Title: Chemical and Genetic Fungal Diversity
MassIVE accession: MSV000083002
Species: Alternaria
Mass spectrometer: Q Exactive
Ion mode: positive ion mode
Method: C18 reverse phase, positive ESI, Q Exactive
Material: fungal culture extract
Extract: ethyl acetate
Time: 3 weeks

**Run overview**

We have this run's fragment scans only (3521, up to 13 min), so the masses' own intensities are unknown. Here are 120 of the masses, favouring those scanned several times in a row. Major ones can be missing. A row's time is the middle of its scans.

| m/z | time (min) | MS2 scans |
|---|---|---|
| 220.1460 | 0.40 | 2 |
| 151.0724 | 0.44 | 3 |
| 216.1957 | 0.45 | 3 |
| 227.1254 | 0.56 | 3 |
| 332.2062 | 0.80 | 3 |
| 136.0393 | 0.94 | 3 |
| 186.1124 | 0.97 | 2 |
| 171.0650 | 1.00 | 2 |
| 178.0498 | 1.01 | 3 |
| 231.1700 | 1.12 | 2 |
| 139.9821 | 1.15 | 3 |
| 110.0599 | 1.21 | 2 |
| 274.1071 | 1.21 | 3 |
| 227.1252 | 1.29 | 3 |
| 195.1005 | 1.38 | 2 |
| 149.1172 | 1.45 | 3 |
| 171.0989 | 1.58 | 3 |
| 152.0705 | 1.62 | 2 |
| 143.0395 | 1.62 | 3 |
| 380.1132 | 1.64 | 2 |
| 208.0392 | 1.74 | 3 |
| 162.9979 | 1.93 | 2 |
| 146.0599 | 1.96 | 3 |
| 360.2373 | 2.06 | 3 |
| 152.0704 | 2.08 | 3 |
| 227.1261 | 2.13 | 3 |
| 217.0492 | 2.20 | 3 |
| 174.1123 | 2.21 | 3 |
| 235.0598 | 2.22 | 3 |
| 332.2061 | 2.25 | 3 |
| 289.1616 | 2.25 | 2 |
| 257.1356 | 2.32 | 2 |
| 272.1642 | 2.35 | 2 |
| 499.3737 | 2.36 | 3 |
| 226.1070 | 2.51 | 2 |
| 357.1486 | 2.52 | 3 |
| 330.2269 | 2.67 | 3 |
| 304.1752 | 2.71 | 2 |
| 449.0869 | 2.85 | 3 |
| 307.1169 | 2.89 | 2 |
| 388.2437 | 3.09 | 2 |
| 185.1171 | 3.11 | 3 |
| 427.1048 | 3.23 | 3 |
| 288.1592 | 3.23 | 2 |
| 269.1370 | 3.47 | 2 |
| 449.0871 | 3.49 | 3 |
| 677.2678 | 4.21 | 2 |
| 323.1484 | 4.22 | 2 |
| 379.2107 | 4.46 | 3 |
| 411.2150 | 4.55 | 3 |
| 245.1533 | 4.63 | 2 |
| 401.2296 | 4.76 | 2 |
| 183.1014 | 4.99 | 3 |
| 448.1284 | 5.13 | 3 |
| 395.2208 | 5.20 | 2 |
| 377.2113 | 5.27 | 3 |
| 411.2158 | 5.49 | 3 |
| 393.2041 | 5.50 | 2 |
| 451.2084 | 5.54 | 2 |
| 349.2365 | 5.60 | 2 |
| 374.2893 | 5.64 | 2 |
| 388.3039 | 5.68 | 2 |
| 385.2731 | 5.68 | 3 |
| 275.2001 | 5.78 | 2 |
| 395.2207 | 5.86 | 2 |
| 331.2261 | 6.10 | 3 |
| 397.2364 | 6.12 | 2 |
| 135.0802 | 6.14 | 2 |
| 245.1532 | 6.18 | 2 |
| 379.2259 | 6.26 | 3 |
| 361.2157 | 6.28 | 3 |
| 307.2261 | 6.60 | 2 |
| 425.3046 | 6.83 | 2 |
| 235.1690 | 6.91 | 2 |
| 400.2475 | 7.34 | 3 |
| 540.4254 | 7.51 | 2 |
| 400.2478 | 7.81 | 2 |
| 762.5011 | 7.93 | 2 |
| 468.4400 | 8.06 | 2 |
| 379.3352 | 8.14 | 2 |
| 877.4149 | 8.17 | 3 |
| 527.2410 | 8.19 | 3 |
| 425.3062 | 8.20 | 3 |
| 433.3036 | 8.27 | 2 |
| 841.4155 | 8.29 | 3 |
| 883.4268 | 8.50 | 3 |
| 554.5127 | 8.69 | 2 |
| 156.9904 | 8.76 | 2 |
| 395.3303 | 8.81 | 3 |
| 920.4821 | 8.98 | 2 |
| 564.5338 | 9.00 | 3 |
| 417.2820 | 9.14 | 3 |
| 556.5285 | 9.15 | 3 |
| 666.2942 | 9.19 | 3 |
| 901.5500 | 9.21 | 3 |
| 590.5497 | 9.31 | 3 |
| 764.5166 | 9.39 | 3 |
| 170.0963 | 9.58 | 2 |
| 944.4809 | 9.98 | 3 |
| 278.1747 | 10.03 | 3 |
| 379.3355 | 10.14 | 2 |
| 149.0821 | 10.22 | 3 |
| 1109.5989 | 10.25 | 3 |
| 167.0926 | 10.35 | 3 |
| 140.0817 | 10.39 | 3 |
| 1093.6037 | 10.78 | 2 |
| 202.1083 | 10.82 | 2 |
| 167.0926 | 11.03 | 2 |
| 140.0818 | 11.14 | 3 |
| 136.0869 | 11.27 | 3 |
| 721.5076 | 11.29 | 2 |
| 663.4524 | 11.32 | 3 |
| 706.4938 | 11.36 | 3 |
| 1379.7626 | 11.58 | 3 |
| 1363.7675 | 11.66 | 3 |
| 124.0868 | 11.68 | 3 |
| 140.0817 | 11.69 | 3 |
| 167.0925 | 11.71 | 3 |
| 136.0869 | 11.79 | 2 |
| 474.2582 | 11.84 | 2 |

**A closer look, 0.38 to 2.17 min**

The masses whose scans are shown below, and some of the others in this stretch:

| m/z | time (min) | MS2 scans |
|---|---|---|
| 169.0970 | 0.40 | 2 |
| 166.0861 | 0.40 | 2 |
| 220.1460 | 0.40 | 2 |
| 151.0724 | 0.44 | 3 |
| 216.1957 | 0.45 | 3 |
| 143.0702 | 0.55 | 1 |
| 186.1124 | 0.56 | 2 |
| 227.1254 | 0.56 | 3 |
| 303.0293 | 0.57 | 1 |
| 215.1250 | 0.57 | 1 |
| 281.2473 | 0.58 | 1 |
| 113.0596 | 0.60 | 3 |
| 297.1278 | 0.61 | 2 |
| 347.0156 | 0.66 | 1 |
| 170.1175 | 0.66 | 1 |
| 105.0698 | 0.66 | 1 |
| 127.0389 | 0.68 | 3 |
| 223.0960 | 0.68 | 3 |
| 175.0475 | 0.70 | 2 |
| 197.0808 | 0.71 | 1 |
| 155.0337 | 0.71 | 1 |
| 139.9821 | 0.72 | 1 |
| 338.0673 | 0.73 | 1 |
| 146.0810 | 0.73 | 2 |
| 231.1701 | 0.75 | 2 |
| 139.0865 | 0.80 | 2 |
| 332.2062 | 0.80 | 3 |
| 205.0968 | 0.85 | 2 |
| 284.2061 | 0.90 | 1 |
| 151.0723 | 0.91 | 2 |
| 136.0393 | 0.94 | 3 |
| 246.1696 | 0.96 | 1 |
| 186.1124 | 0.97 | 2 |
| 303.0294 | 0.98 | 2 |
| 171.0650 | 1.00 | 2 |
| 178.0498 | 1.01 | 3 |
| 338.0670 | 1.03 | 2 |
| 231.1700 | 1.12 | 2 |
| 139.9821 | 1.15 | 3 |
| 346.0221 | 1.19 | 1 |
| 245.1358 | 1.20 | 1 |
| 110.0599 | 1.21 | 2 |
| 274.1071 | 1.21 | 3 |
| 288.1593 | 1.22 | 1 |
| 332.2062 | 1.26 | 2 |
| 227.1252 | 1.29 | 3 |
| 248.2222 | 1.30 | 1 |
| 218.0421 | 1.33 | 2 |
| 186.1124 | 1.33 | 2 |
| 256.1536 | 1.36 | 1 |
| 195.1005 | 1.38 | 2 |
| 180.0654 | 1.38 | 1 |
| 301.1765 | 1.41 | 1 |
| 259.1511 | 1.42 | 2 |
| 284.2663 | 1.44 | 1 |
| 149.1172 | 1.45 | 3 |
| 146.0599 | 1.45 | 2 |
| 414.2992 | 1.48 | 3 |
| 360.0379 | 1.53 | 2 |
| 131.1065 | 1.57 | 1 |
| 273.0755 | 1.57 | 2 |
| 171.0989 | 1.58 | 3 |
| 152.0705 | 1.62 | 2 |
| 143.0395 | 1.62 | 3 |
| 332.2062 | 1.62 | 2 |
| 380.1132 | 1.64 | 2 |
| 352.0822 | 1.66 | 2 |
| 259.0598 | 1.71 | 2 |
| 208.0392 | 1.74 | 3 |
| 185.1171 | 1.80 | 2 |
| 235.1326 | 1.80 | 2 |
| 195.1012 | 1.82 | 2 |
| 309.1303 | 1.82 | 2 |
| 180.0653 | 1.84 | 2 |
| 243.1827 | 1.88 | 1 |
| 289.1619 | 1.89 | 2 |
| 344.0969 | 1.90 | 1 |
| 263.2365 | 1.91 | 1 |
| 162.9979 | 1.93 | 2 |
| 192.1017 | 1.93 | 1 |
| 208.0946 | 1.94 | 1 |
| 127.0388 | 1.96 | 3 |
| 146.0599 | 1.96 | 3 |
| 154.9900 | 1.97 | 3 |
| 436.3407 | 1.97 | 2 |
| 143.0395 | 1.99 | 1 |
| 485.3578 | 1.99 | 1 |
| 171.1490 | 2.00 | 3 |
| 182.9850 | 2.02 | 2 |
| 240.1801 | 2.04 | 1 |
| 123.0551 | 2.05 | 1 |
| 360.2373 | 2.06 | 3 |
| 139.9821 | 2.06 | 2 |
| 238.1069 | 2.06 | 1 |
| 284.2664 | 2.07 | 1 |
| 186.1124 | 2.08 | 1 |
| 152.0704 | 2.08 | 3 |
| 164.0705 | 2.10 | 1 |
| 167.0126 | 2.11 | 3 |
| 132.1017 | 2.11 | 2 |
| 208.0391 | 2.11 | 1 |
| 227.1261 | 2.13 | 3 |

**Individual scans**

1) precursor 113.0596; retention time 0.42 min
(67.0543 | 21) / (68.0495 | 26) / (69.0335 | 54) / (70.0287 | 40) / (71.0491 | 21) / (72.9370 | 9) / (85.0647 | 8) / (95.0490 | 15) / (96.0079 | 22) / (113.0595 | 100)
Ion formula C6H9O2+; adduct and structure open.
Annotated peaks:
- m/z 113.0595 precursor
- m/z 95.0490 C6H7O+ (loss of H2O)
- m/z 85.0647 C5H9O+ (loss of CO)
- m/z 71.0491 C4H7O+ (loss of C2H2O)
- m/z 69.0335 C4H5O+ (loss of C2H4O)
- m/z 67.0543 C5H7+ (loss of CH2O2)
Possible structures for C6H10O3 [M+H-H2O]+ (probability):
- (Hydroxyethyl)methacrylate, C=C(C)C(=O)OCCO: 0.14
- not listed: 0.86

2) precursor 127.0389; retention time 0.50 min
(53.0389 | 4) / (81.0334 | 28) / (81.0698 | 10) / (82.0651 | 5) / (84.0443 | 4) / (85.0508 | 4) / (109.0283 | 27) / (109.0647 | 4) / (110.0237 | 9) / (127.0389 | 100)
Ion formula C6H7O3+; adduct and structure open.
Annotated peaks:
- m/z 127.0389 precursor
- m/z 109.0283 C6H5O2+ (loss of H2O)
- m/z 81.0334 C5H5O+ (loss of CH2O2)
- m/z 53.0389 C4H5+ (loss of C2H2O3)

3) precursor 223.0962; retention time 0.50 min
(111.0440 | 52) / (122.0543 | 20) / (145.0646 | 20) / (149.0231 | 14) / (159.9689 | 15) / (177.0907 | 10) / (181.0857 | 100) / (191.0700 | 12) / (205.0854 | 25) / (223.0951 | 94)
Ion C12H15O4+, likely [M+H]+ of C12H14O4; structure open.
Annotated peaks:
- m/z 223.0951 precursor
- m/z 205.0854 C12H13O3+ (loss of H2O)
- m/z 191.0700 C11H11O3+ (loss of CH4O)
- m/z 181.0857 C10H13O3+ (loss of C2H2O)
- m/z 177.0907 C11H13O2+ (loss of CH2O2)
- m/z 149.0231 C8H5O3+ (loss of C4H10O)
- m/z 145.0646 C10H9O+ (loss of C2H6O3)
- m/z 111.0440 C6H7O2+

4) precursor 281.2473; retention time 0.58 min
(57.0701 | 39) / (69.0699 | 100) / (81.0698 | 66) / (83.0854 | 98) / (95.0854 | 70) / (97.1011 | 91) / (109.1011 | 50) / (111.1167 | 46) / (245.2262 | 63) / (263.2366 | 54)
Lipid FA 18:2 (C18H32O2, [M+H]+), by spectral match.
Annotated peaks:
- m/z 263.2366 C18H31O+ (loss of H2O)
- m/z 245.2262 C18H29+ (loss of 2 H2O)
- m/z 111.1167 C8H15+
- m/z 109.1011 C8H13+
- m/z 97.1011 C7H13+
- m/z 95.0854 C7H11+
- m/z 83.0854 C6H11+
- m/z 81.0698 C6H9+
- m/z 69.0699 C5H9+
- m/z 57.0701 C4H9+

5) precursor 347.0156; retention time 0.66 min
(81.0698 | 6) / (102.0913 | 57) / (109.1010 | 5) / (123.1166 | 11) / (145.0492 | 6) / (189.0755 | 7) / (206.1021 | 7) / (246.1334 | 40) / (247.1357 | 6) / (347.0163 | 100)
By mass alone: 145.0492 C6H9O4+, 123.1166 C9H15+, 109.1010 C8H13+, 102.0913 C5H12NO+, 81.0698 C6H9+.

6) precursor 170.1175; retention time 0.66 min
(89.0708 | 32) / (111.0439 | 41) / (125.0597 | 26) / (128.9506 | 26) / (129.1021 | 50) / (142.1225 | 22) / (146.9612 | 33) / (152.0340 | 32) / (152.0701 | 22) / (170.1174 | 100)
Tentative composition C9H16NO2+.
Annotated peaks:
- m/z 170.1174 precursor
- m/z 142.1225 C8H16NO+ (loss of CO)
- m/z 125.0597 C7H9O2+ (loss of C2H7N)
- m/z 111.0439 C6H7O2+ (loss of C3H9N)
Possible structures for C9H15NO2 [M+H]+ (probability):
- Piperidione, CCC1(CC)C(=O)CCNC1=O: 0.25
- not listed: 0.75

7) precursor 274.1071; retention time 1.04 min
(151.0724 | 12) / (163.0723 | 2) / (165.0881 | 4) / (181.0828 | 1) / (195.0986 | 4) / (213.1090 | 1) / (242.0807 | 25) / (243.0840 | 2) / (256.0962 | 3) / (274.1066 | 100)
Ion C15H16NO4+, likely [M+H]+ of C15H15NO4; structure open.
Annotated peaks:
- m/z 274.1066 precursor
- m/z 256.0962 C15H14NO3+ (loss of H2O)
- m/z 242.0807 C14H12NO3+ (loss of CH4O)

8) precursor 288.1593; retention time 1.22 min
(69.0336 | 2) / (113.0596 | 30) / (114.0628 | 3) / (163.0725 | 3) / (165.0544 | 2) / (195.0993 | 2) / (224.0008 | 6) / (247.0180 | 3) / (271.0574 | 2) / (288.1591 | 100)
By mass alone: 113.0596 C6H9O2+, 69.0336 C4H5O+. Tentative formulas, best first: C17H22NO3+ 0.49.

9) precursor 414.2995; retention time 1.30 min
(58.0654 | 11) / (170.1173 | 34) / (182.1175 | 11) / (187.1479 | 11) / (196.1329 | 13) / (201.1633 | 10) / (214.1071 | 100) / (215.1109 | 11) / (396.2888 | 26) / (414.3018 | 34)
Ion C26H40NO3+, likely [M+H]+ of C26H39NO3; structure open.
Annotated peaks:
- m/z 414.3018 precursor
- m/z 396.2888 C26H38NO2+ (loss of H2O)
- m/z 201.1633 C15H21+
- m/z 196.1329 C11H18NO2+
- m/z 187.1479 C14H19+
- m/z 182.1175 C10H16NO2+
- m/z 170.1173 C9H16NO2+
- m/z 58.0654 C3H8N+
Possible structures for C26H39NO3 [M+H]+ (probability):
- CC=C(C)C1C=CC2CC(C)CC(C)C2C1C(O)=C1C(=O)C(C(C)CC)N(C)C1=O: 0.28
- Trichobotrysin E, CC=C(C)C1C(C)=CC2CCCC(C)C2C1C(O)=C1C(=O)C(C(C)CC)N(C)C1=O: 0.17
- not listed: 0.55

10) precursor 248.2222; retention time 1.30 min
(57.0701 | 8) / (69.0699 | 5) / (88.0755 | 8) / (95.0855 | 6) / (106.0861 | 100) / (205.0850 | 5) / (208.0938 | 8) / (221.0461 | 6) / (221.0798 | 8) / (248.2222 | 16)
By mass alone: 106.0861 C4H12NO2+, 88.0755 C4H10NO+, 57.0701 C4H9+. Tentative formulas, best first: C13H30NO3+ 0.20.

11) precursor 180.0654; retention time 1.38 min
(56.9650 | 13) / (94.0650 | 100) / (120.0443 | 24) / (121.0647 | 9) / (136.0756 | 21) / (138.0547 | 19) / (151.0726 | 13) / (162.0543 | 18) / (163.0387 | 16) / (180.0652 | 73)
Tentatively 4-Acetamidobenzoic acid, CC(=O)Nc1ccc(C(=O)O)cc1 or a related isomer (C9H9NO3, [M+H]+).
Annotated peaks:
- m/z 180.0652 precursor
- m/z 163.0387 C9H7O3+ (loss of NH3)
- m/z 162.0543 C9H8NO2+ (loss of H2O)
- m/z 138.0547 C7H8NO2+ (loss of C2H2O)
- m/z 136.0756 C8H10NO+ (loss of CO2)
- m/z 121.0647 C8H9O+ (loss of CHNO2)
- m/z 120.0443 C7H6NO+ (loss of C2H4O2)
- m/z 94.0650 C6H8N+ (loss of C3H2O3)
Possible structures for C9H9NO3 [M+H]+ (probability):
- 4-Acetamidobenzoic acid, CC(=O)Nc1ccc(C(=O)O)cc1: 0.49
- not listed: 0.51

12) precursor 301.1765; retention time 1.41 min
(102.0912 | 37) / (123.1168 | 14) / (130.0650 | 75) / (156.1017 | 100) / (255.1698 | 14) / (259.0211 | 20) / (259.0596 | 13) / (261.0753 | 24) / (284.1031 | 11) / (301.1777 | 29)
By mass alone: 156.1017 C8H14NO2+, 123.1168 C9H15+, 102.0912 C5H12NO+.

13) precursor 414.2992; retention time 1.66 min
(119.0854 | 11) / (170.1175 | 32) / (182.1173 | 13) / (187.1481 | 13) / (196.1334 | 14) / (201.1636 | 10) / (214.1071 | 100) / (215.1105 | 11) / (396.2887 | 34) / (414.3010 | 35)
Ion C26H40NO3+, likely [M+H]+ of C26H39NO3; structure open.
Annotated peaks:
- m/z 414.3010 precursor
- m/z 396.2887 C26H38NO2+ (loss of H2O)
- m/z 201.1636 C15H21+
- m/z 196.1334 C11H18NO2+
- m/z 187.1481 C14H19+
- m/z 182.1173 C10H16NO2+
- m/z 170.1175 C9H16NO2+
- m/z 119.0854 C9H11+
Possible structures for C26H39NO3 [M+H]+ (probability):
- CC=C(C)C1C=CC2CC(C)CC(C)C2C1C(O)=C1C(=O)C(C(C)CC)N(C)C1=O: 0.28
- Trichobotrysin E, CC=C(C)C1C(C)=CC2CCCC(C)C2C1C(O)=C1C(=O)C(C(C)CC)N(C)C1=O: 0.17
- not listed: 0.55

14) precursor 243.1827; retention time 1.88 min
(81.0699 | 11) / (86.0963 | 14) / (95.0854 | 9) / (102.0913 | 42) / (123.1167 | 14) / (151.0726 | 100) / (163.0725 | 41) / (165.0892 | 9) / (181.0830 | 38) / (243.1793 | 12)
By mass alone: 123.1167 C9H15+, 102.0913 C5H12NO+, 95.0854 C7H11+, 86.0963 C5H12N+, 81.0699 C6H9+.

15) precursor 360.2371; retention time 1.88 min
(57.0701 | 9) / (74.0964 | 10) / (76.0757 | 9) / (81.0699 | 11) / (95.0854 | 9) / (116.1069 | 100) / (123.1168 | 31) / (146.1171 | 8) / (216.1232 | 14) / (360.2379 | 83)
Tentative composition C18H34NO6+.
Annotated peaks:
- m/z 360.2379 precursor
- m/z 216.1232 C10H18NO4+
- m/z 146.1171 C7H16NO2+
- m/z 123.1168 C9H15+
- m/z 116.1069 C6H14NO+
- m/z 95.0854 C7H11+
- m/z 81.0699 C6H9+
- m/z 76.0757 C3H10NO+
- m/z 74.0964 C4H12N+
- m/z 57.0701 C4H9+

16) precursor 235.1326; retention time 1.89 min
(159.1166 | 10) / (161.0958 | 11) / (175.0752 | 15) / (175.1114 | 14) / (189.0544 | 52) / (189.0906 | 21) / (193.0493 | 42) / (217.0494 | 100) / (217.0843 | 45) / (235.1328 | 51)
Ion formula C14H19O3+; adduct and structure open. Much of the strong signal is not assigned to this ion.

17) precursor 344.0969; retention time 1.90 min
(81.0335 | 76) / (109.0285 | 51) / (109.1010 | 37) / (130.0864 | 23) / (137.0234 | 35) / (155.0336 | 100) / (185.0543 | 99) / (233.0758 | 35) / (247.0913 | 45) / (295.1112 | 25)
Tentative composition C14H18NO9+.
Annotated peaks:
- m/z 155.0336 C7H7O4+
- m/z 137.0234 C7H5O3+
- m/z 130.0864 C6H12NO2+
- m/z 109.1010 C8H13+
- m/z 109.0285 C6H5O2+
- m/z 81.0335 C5H5O+
Possible structures for C14H17NO9 [M+H]+ (probability):
- CC(=O)OCC1OC(Oc2ccc([N+](=O)[O-])cc2)C(O)C(O)C1O: 0.21
- not listed: 0.79

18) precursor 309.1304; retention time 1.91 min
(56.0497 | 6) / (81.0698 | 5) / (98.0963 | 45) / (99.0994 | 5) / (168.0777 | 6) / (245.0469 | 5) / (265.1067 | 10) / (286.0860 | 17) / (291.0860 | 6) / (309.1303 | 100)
Ion formula C14H22NaO6+; adduct and structure open. A better scan would help confirm this.

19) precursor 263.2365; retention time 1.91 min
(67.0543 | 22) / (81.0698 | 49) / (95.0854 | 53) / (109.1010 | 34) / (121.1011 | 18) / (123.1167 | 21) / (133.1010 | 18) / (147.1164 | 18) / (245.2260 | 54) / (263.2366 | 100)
Precursor loses H2O to 245.2260. By mass alone: 147.1164 C11H15+, 133.1010 C10H13+, 123.1167 C9H15+, 121.1011 C9H13+, 109.1010 C8H13+, 95.0854 C7H11+, 81.0698 C6H9+, 67.0543 C5H7+.

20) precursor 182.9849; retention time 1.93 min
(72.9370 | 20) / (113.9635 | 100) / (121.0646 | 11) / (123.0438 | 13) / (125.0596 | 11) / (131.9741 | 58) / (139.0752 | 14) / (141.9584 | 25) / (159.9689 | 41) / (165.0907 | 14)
Reads as iron adduct ion (FeC5H7N2O2+). A better scan would help confirm this.

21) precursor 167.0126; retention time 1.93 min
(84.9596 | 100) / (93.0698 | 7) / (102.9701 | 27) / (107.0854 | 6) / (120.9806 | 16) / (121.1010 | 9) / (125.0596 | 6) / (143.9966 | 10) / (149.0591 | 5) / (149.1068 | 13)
Reads as calcium adduct ion (CaC5H7N2O2+). A better scan would help confirm this.

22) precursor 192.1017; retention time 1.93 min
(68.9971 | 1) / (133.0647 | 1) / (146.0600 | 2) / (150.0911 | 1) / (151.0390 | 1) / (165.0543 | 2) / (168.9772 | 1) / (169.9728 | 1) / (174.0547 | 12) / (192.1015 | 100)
Ion formula C11H14NO2+; adduct and structure open. A better scan would help confirm this.

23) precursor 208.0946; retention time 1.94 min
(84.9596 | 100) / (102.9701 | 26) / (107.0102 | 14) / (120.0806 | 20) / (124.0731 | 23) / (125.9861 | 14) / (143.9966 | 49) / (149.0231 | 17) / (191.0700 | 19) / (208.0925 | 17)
Tentative composition C9H15NNaO3+. This ion alone may not settle the call. Much of the strong signal is not assigned to this ion.

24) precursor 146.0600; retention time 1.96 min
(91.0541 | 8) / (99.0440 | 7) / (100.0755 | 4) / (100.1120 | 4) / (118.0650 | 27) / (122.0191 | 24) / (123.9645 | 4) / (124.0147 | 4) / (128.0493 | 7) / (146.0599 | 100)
Tentative composition C9H8NO+.

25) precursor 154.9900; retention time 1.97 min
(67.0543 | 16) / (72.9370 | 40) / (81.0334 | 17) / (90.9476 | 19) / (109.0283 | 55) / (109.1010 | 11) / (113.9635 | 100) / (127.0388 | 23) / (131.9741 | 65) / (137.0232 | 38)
Reads as iron adduct ion (FeC4H7N2O+).

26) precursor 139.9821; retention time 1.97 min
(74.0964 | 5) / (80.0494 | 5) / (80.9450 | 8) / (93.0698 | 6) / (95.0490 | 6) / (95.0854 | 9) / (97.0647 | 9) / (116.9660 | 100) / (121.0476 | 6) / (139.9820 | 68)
No annotation.

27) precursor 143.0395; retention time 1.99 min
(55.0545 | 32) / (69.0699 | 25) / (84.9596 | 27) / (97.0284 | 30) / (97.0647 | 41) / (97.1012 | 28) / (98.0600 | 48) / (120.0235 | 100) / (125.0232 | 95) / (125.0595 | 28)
By mass alone: 98.0600 C5H8NO+, 97.0647 C6H9O+, 69.0699 C5H9+.

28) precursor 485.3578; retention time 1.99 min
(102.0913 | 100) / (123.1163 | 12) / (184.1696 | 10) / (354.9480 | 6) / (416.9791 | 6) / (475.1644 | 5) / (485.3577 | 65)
[M+H]+ of C26H48N2O6, probably CC1(C)CC(OC(=O)CCC(=O)OC2CC(C)(C)N(CCO)C(C)(C)C2)CC(C)(C)N1CCO.
Annotated peaks:
- m/z 485.3577 precursor
- m/z 184.1696 C11H22NO+ (*C1CC(C)(C)N(CCO)C(C)(C)C1)
- m/z 123.1163 C9H15+
- m/z 102.0913 C5H12NO+
Possible structures for C26H48N2O6 [M+H]+ (probability):
- CC1(C)CC(OC(=O)CCC(=O)OC2CC(C)(C)N(CCO)C(C)(C)C2)CC(C)(C)N1CCO: 0.70
- CCON1C(C)(C)CC(OC(=O)CCC(=O)OC2CC(C)(C)N(OCC)C(C)(C)C2)CC1(C)C: 0.04
- not listed: 0.26

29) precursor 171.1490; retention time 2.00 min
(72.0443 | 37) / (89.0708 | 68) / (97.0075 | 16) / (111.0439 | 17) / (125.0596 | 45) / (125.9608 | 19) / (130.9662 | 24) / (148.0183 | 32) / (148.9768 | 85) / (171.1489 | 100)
Tentative composition C9H19N2O+.

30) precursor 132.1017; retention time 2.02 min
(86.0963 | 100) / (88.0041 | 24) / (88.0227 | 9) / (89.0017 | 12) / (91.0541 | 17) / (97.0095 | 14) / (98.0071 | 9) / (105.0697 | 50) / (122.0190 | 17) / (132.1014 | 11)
Ion C6H14NO2+, likely [M+H]+ of C6H13NO2; structure open. Much of the strong signal is not assigned to this ion.

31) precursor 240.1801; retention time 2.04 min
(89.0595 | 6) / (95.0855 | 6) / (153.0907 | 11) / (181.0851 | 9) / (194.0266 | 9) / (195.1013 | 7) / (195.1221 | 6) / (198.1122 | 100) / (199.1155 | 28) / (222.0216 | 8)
Tentative composition C10H26NO5+. A better scan would help confirm this. Much of the strong signal is not assigned to this ion.

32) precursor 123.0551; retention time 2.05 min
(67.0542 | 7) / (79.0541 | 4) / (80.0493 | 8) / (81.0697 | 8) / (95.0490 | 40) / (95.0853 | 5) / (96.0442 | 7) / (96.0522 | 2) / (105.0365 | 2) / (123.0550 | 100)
Ion formula C6H7N2O+; adduct and structure open.

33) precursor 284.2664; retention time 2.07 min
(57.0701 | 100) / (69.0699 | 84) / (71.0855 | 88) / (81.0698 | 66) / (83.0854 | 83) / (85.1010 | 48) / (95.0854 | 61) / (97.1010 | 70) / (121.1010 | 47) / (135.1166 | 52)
Tentative composition C18H35O2+. The selected precursor is its M+1 isotope peak.

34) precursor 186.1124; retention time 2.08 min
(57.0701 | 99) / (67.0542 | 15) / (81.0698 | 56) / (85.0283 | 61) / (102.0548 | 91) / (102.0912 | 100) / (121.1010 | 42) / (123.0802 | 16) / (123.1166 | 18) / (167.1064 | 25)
Ion C9H16NO3+, likely [M+H]+ of C9H15NO3; structure open.
Annotated peaks:
- m/z 123.0802 C8H11O+ (loss of CH5NO2)
- m/z 102.0912 C5H12NO+ (loss of C4H4O2)
- m/z 102.0548 C4H8NO2+ (loss of C5H8O)
- m/z 85.0283 C4H5O2+
- m/z 81.0698 C6H9+
- m/z 67.0542 C5H7+
- m/z 57.0701 C4H9+
Possible structures for C9H15NO3 [M+H]+ (probability):
- CC(=O)CC(=O)NC(=O)CC(C)C (in silico): 0.07
- 2-methyl-N-(3-oxobutanoyl)butanamide, CCC(C)C(=O)NC(=O)CC(C)=O: 0.06
- N-(3-oxobutanoyl)pentanamide, CCCCC(=O)NC(=O)CC(C)=O: 0.04
- not listed: 0.83

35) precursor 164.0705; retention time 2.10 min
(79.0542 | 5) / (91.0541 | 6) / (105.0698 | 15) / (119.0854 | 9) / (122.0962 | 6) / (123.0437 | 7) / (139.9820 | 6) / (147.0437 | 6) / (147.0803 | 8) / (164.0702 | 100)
Tentative composition C9H10NO2+.
Annotated peaks:
- m/z 164.0702 precursor
- m/z 147.0437 C9H7O2+ (loss of NH3)
- m/z 123.0437 C7H7O2+ (loss of C2H3N)
- m/z 105.0698 C8H9+ (loss of CHNO2)
- m/z 91.0541 C7H7+ (loss of C2H3NO2)
- m/z 79.0542 C6H7+ (loss of C3H3NO2)

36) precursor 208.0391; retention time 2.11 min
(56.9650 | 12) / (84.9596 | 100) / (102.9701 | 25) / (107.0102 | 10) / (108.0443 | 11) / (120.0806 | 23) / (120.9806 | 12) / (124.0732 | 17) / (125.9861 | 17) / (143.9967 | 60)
Likely inorganic or metal-containing ion. A better scan would help confirm this.

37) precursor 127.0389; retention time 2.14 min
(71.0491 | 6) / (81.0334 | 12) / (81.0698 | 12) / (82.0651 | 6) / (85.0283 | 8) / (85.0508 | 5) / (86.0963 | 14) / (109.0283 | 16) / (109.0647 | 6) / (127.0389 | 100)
Precursor loses H2O to 109.0283, C2H2O to 85.0283, CH2O2 to 81.0334. By mass alone: 109.0283 C6H5O2+, 85.0283 C4H5O2+, 81.0334 C5H5O+, 71.0491 C4H7O+.

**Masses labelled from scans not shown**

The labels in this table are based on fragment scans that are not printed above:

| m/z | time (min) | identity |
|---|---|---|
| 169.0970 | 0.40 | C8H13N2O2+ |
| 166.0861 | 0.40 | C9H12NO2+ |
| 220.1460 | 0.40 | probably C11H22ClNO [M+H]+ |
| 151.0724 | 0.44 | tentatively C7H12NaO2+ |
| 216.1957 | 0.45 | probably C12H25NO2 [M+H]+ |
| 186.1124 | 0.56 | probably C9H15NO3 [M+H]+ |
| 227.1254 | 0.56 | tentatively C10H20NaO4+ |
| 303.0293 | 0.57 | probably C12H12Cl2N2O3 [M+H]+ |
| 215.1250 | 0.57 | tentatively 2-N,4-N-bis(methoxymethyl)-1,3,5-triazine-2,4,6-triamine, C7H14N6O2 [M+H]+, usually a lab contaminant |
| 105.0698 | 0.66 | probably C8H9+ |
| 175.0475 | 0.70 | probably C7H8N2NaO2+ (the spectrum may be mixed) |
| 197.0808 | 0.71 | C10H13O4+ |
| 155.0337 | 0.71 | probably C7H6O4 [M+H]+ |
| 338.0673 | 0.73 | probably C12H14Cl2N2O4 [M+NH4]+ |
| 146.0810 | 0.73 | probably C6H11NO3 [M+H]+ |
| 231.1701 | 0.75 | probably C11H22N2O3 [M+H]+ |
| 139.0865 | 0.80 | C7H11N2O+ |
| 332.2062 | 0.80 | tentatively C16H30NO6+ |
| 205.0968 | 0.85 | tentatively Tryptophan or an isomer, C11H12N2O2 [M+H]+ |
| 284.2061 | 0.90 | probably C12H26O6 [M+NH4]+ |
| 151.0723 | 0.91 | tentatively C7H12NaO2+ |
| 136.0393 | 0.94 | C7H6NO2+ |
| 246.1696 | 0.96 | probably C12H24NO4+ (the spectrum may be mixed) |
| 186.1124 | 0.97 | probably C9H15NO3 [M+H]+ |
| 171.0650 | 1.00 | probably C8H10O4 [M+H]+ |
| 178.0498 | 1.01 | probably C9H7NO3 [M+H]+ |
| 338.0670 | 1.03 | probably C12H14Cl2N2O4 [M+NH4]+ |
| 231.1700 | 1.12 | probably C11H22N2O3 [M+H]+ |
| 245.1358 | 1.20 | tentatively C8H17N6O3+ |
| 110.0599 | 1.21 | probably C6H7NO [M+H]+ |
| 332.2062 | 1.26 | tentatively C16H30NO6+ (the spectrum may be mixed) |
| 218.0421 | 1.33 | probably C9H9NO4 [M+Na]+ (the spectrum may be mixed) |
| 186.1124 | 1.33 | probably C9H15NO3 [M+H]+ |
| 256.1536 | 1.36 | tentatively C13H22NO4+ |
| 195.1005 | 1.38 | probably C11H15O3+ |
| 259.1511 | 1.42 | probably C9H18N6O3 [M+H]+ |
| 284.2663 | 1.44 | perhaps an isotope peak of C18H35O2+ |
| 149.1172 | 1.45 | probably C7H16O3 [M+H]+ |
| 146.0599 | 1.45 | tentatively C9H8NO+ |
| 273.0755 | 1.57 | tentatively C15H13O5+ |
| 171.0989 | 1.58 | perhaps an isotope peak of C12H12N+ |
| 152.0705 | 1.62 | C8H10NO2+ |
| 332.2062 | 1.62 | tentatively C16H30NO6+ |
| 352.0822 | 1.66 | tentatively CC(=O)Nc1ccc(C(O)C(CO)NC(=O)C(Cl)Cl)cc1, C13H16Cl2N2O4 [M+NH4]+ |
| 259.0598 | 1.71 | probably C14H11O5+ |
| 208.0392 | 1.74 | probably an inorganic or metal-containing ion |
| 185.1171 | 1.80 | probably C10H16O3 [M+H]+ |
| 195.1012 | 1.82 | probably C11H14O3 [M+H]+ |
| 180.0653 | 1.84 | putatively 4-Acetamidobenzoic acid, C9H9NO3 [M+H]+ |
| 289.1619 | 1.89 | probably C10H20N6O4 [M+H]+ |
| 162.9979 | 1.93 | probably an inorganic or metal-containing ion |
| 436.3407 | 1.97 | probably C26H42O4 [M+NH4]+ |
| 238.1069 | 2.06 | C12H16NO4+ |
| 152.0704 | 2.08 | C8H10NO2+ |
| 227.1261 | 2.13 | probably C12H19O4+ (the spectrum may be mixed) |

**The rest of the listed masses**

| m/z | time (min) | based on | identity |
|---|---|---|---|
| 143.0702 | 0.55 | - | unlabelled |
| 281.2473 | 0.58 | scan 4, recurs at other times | putatively FA 18:2, C18H32O2 [M+H]+ (perhaps background, or a peak's tail) |
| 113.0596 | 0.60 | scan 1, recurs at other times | C6H9O2+ (perhaps background, or a peak's tail) |
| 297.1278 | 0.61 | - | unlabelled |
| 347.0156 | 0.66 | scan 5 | unlabelled |
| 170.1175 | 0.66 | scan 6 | tentatively C9H16NO2+ |
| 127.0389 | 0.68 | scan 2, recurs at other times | C6H7O3+ (perhaps background, or a peak's tail) |
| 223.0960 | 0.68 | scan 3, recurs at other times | probably C12H14O4 [M+H]+ (perhaps background, or a peak's tail) |
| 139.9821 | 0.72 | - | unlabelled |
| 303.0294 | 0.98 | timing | probably [M+H-H2O]+ of the molecule that gives 338.0670 (C12H14Cl2N2O4) |
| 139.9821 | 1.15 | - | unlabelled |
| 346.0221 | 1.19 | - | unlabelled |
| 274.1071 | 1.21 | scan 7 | probably C15H15NO4 [M+H]+ |
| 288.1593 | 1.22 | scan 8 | unlabelled |
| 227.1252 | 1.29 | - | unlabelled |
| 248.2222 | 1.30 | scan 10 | unlabelled |
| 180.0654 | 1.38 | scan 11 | tentatively 4-Acetamidobenzoic acid or an isomer, C9H9NO3 [M+H]+ |
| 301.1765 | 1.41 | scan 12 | unlabelled |
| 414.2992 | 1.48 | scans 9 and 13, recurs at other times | probably C26H39NO3 [M+H]+ (perhaps background, or a peak's tail) |
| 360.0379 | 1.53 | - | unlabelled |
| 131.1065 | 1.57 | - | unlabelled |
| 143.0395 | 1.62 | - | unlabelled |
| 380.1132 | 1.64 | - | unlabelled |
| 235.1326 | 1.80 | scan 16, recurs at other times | probably C14H19O3+ (the spectrum may be mixed) (perhaps background, or a peak's tail) |
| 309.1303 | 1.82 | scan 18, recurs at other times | probably C14H22NaO6+ (perhaps background, or a peak's tail) |
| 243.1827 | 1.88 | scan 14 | unlabelled |
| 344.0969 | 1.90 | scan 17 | tentatively C14H18NO9+ |
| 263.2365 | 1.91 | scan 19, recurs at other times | unlabelled (perhaps background, or a peak's tail) |
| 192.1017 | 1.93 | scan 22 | probably C11H14NO2+ |
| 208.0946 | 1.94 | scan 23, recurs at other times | tentatively C9H15NNaO3+ (the spectrum may be mixed) (perhaps background, or a peak's tail) |
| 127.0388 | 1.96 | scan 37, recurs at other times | unlabelled (perhaps background, or a peak's tail) |
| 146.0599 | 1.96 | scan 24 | tentatively C9H8NO+ |
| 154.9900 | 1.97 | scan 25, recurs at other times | probably an iron adduct ion (perhaps background, or a peak's tail) |
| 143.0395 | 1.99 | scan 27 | unlabelled |
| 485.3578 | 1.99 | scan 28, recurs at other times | likely CC1(C)CC(OC(=O)CCC(=O)OC2CC(C)(C)N(CCO)C(C)(C)C2)CC(C)(C)N1CCO, C26H48N2O6 [M+H]+, usually a lab contaminant (perhaps background, or a peak's tail) |
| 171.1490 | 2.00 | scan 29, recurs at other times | tentatively C9H19N2O+ (perhaps background, or a peak's tail) |
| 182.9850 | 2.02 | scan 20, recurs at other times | probably an iron adduct ion (perhaps background, or a peak's tail) |
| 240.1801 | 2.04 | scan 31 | tentatively C10H26NO5+ (the spectrum may be mixed) |
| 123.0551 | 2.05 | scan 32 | probably C6H7N2O+ |
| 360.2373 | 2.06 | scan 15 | tentatively C18H34NO6+ |
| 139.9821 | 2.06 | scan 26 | unlabelled |
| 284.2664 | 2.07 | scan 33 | perhaps an isotope peak of C18H35O2+ |
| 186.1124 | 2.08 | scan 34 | probably C9H15NO3 [M+H]+ |
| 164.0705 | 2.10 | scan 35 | tentatively C9H10NO2+ |
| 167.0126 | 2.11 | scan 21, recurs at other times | probably a calcium adduct ion (perhaps background, or a peak's tail) |
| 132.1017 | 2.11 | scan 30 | probably C6H13NO2 [M+H]+ (the spectrum may be mixed) |
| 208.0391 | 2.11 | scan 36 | probably an inorganic or metal-containing ion |

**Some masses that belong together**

- At 1.03 min, 2 masses probably come from one molecule, C12H14Cl2N2O4: 338.0670 [M+NH4]+ and 303.0294 [M+H-H2O]+.